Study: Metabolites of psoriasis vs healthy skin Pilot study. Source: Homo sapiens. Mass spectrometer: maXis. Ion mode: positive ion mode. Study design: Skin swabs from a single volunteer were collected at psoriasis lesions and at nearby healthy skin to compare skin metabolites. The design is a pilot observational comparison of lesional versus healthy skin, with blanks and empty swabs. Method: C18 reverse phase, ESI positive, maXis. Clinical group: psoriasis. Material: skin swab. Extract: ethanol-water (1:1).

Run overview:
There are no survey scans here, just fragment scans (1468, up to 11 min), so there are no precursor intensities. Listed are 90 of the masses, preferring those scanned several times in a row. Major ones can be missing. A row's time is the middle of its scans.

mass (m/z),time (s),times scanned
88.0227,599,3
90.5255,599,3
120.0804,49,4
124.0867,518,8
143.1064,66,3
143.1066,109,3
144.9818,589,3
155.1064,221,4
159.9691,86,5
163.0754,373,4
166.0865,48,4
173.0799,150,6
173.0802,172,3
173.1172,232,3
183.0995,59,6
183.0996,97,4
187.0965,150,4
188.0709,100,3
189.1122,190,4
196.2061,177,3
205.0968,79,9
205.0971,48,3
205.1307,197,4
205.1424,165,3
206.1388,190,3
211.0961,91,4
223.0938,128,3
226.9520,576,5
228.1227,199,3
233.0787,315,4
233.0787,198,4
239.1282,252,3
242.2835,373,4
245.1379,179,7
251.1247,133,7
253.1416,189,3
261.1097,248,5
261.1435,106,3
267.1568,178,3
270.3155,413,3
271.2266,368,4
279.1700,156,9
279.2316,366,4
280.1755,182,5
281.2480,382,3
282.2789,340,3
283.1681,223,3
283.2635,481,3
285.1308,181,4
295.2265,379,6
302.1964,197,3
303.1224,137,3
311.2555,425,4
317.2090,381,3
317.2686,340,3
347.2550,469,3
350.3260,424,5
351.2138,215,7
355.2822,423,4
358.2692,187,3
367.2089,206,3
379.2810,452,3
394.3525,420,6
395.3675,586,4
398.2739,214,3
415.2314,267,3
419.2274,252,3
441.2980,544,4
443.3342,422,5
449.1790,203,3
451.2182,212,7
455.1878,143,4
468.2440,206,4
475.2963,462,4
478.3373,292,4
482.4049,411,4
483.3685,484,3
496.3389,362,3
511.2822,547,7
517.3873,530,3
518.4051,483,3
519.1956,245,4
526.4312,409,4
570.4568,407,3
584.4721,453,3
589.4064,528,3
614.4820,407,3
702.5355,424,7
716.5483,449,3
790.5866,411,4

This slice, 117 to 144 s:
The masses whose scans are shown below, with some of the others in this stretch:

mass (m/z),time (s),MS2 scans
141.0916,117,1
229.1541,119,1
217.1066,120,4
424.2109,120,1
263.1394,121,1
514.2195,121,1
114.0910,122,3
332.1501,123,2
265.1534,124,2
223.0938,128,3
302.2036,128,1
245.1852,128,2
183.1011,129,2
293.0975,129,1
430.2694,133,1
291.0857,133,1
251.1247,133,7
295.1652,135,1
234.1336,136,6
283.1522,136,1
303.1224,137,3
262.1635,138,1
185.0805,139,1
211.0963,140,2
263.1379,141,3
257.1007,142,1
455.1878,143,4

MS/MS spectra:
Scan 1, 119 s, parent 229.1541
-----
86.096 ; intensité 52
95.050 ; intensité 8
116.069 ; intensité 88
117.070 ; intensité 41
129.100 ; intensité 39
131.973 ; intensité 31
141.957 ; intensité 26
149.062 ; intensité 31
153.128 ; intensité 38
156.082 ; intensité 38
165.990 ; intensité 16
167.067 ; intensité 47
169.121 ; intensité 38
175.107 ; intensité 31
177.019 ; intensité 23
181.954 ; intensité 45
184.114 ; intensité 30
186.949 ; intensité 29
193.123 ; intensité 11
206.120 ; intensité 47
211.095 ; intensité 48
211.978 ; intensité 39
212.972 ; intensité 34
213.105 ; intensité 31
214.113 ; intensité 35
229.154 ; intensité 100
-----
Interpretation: Low-mass fragments fit 153.128 C10H17O+, 86.096 C5H12N+. Possible markers: 86.096 (leucine or isoleucine immonium).

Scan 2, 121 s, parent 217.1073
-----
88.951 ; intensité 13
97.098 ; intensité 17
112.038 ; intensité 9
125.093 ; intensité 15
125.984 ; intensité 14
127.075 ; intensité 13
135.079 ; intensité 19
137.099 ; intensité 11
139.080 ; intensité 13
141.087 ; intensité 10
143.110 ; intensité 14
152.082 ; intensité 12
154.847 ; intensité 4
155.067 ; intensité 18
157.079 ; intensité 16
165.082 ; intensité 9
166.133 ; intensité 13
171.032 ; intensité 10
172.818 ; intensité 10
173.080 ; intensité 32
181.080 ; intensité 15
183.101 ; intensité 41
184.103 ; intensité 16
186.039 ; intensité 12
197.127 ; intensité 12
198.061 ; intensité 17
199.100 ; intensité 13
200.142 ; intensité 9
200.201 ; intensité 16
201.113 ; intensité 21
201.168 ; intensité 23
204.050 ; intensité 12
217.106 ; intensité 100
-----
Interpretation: Best ion formula, uncertain: C10H17O5+. Much of the strong signal is not assigned to this ion.

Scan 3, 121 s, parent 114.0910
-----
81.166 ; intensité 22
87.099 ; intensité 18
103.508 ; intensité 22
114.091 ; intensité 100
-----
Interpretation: Composition C6H12NO+; not identified further. This scan alone may not settle the call.

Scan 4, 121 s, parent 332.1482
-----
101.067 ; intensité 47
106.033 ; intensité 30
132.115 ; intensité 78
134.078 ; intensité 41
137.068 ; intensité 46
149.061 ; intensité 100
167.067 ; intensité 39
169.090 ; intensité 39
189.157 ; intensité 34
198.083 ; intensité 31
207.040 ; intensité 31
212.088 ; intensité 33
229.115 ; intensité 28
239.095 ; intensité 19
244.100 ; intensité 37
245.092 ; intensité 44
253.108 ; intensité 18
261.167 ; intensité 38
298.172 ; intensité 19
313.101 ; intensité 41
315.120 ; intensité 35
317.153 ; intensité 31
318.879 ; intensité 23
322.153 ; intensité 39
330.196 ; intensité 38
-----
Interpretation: Best ion formula, uncertain: C18H22NO5+. This scan alone may not settle the call. Much of the strong signal is not assigned to this ion.

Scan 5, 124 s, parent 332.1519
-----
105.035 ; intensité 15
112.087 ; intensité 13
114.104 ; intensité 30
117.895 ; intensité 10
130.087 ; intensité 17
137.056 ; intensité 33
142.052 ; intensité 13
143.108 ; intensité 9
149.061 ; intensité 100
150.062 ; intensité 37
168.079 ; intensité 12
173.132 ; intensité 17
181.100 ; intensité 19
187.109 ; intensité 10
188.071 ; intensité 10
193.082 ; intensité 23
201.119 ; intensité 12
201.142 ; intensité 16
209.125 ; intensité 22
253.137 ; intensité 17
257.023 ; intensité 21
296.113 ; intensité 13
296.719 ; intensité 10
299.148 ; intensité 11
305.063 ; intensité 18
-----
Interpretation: Low-mass fragments fit 130.087 C6H12NO2+, 112.087 C5H10N3+.

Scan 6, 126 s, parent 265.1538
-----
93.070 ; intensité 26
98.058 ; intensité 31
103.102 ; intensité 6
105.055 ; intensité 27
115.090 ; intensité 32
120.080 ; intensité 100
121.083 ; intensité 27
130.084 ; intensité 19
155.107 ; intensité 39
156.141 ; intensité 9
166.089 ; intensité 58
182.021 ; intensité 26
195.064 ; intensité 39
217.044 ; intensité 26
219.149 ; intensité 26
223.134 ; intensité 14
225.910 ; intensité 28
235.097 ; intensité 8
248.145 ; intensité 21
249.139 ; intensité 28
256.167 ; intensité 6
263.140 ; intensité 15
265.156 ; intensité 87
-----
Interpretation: Losses from the precursor: CH2O2 to 219.149. Low-mass fragments fit 155.107 C9H15O2+, 105.055 C4H9O3+, 93.070 C7H9+.

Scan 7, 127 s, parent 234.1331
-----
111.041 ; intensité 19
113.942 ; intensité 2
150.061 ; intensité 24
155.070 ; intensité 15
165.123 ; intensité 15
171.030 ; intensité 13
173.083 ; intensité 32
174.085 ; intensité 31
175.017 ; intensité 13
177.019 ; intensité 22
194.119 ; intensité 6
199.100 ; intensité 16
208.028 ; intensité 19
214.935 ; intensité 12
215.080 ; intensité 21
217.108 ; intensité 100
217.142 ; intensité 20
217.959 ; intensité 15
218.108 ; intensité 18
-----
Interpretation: Best ion formula, uncertain: C10H20NO5+. This scan alone may not settle the call. Much of the strong signal is not assigned to this ion.

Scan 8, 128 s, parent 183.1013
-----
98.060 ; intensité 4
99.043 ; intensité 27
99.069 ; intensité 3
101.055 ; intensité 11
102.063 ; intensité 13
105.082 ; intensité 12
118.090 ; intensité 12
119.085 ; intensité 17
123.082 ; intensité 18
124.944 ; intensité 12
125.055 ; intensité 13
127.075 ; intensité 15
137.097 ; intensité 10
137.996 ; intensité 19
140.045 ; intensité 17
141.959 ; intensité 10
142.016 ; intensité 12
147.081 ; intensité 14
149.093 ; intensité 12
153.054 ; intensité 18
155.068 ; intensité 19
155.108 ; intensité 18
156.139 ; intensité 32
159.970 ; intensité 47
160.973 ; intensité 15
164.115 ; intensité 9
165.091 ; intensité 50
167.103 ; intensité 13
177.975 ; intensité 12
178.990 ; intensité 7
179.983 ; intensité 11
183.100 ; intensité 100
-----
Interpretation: Losses from the precursor: H2O to 165.091, 2 H2O to 147.081, CH2O2 to 137.097, CH2O2 + H2O to 119.085. Low-mass fragments fit 140.045 C5H6N3O2+, 137.097 C9H13O+, 119.085 C9H11+.

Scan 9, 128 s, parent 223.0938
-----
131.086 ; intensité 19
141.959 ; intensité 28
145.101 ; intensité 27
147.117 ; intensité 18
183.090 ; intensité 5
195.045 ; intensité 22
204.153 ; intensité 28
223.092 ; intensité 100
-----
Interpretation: Not annotated.

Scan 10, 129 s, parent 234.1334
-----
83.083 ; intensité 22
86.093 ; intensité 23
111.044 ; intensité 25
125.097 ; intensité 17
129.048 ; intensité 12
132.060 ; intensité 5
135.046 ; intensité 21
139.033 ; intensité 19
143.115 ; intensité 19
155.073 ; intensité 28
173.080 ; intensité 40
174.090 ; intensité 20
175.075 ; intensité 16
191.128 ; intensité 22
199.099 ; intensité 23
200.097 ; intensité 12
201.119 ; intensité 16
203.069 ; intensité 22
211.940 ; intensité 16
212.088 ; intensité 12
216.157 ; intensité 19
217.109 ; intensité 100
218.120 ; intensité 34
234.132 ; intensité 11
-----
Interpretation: Best ion formula, uncertain: C10H20NO5+.

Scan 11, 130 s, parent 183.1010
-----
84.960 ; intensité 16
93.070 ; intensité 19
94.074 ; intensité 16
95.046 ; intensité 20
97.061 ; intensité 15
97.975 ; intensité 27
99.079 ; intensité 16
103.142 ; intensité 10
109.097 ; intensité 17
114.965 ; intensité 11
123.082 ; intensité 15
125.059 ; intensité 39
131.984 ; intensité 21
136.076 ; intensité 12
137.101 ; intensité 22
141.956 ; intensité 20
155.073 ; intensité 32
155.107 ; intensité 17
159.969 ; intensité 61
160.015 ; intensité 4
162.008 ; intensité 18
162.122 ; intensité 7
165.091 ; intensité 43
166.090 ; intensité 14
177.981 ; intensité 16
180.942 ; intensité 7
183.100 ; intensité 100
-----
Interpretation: Composition C10H15O3+; not identified further. This scan alone may not settle the call. Much of the strong signal is not assigned to this ion.

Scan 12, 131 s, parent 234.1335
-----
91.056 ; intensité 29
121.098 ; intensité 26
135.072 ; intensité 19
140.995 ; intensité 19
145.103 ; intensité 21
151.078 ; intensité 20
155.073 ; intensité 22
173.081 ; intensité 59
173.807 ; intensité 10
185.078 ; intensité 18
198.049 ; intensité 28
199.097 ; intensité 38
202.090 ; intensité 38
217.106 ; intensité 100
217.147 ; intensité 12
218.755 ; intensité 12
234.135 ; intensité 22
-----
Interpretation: Composition C10H20NO5+; not identified further.

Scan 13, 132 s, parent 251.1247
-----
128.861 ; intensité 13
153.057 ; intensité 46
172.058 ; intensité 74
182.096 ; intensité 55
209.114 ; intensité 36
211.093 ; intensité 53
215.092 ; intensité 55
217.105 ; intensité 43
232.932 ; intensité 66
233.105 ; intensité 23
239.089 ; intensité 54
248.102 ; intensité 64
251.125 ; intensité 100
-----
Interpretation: Best ion formula, uncertain: C12H20NaO4+. This scan alone may not settle the call. Much of the strong signal is not assigned to this ion.

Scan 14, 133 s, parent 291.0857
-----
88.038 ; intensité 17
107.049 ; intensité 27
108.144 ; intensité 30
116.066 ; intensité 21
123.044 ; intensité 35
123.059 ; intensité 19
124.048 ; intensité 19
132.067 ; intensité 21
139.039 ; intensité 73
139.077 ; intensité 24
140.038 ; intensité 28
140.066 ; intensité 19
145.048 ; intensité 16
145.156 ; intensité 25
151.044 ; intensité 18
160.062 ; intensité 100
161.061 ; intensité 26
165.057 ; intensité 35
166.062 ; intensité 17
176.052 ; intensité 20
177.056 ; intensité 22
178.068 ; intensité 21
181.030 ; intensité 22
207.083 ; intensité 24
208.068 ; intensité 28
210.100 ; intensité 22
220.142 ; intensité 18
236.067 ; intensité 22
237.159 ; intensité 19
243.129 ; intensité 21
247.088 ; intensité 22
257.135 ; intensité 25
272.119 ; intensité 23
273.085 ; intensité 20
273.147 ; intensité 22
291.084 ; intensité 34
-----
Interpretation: Low-mass fragments fit 160.062 C7H6N5+, 139.039 C7H7O3+, 107.049 C7H7O+.

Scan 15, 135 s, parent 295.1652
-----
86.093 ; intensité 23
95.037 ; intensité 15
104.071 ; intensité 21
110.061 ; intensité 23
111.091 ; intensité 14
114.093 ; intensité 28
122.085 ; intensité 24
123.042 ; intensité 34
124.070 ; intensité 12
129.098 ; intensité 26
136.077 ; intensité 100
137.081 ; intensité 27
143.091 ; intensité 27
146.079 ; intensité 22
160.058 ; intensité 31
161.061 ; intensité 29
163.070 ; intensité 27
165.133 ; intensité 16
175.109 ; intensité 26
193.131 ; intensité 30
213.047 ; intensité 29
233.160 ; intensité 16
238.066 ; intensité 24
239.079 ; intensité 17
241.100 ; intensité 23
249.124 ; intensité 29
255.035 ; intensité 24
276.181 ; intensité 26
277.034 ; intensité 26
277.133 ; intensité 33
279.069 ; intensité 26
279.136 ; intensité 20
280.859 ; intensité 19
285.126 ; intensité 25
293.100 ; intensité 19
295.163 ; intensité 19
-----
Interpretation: Losses from the precursor: C2H6O to 249.124. Low-mass fragments fit 111.091 C6H11N2+, 110.061 C6H8NO+, 104.071 C4H10NO2+.

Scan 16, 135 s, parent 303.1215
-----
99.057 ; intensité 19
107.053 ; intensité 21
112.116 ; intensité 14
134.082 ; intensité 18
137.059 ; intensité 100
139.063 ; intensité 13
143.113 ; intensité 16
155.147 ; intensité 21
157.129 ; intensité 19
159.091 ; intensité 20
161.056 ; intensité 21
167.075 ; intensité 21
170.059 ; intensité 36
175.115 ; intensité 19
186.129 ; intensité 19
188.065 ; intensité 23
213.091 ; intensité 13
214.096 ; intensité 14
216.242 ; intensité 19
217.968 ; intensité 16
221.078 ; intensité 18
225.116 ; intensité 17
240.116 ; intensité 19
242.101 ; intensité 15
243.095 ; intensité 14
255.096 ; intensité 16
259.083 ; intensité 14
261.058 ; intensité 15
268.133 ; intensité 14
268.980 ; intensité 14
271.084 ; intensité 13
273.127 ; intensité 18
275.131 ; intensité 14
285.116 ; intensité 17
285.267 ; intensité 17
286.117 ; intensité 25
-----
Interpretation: Best ion formula, uncertain: C17H19O5+. This scan alone may not settle the call. Much of the strong signal is not assigned to this ion.

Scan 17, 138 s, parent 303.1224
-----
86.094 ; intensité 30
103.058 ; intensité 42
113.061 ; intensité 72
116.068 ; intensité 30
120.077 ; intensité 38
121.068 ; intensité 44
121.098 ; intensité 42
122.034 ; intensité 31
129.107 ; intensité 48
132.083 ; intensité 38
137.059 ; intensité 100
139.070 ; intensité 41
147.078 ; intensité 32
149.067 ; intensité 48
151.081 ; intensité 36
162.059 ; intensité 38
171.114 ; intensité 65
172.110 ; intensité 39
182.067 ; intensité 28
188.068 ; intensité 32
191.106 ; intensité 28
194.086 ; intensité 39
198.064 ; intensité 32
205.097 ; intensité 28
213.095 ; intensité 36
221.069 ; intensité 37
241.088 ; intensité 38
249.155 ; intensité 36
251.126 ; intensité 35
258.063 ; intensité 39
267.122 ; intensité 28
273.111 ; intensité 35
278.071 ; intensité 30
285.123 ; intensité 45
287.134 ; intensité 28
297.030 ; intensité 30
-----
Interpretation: Losses from the precursor: CH2O to 273.111, C2H7N to 258.063. Low-mass fragments fit 122.034 C5H4N3O+.

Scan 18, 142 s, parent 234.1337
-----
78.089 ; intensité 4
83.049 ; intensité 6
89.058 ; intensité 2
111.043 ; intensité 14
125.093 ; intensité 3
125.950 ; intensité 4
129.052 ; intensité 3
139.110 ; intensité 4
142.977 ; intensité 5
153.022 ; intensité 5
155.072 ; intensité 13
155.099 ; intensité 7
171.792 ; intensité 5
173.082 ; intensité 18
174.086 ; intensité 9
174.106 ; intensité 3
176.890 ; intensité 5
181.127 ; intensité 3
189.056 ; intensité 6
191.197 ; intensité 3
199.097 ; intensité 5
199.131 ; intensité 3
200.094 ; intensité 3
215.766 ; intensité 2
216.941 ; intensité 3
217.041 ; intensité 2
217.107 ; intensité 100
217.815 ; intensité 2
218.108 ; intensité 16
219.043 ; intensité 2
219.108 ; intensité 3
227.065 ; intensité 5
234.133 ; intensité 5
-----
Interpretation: Likely Lactone G (AA-DEG), O=C1CCCCC(=O)OCCOCCO1 (C10H16O5, [M+NH4]+). This scan alone may not settle the call. Estimated probability 0.85.
Peaks: 83.049 C5H7O+; 111.043 C6H7O2+; 199.097 C10H15O4+ (loss of H2O + NH3); 217.107 C10H17O5+ (loss of NH3); 234.133 precursor
Candidates for C10H16O5 [M+NH4]+, with the chance of each: Lactone G (AA-DEG), O=C1CCCCC(=O)OCCOCCO1 (85%); other (15%)

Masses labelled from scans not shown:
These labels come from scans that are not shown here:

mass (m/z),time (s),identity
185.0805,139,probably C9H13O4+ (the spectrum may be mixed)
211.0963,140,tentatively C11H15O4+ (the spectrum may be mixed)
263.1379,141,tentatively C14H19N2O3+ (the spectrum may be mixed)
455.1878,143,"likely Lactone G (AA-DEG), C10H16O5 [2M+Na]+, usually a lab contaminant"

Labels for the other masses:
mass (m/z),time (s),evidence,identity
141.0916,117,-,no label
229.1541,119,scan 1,no label
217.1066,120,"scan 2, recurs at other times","tentatively C10H17O5+ (the spectrum may be mixed) (perhaps background, or a peak's tail)"
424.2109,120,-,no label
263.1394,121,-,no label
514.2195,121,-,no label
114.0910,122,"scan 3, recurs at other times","probably C6H12NO+ (perhaps background, or a peak's tail)"
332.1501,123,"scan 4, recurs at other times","tentatively C18H22NO5+ (the spectrum may be mixed) (perhaps background, or a peak's tail)"
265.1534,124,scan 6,no label
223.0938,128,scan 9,no label
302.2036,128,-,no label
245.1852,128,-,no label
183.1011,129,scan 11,probably C10H15O3+ (the spectrum may be mixed)
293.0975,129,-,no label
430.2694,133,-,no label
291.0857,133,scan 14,no label
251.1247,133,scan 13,tentatively C12H20NaO4+ (the spectrum may be mixed)
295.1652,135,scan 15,no label
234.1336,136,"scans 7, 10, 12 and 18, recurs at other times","likely Lactone G (AA-DEG), C10H16O5 [M+NH4]+, usually a lab contaminant (perhaps background, or a peak's tail)"
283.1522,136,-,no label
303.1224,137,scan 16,tentatively C17H19O5+ (the spectrum may be mixed)
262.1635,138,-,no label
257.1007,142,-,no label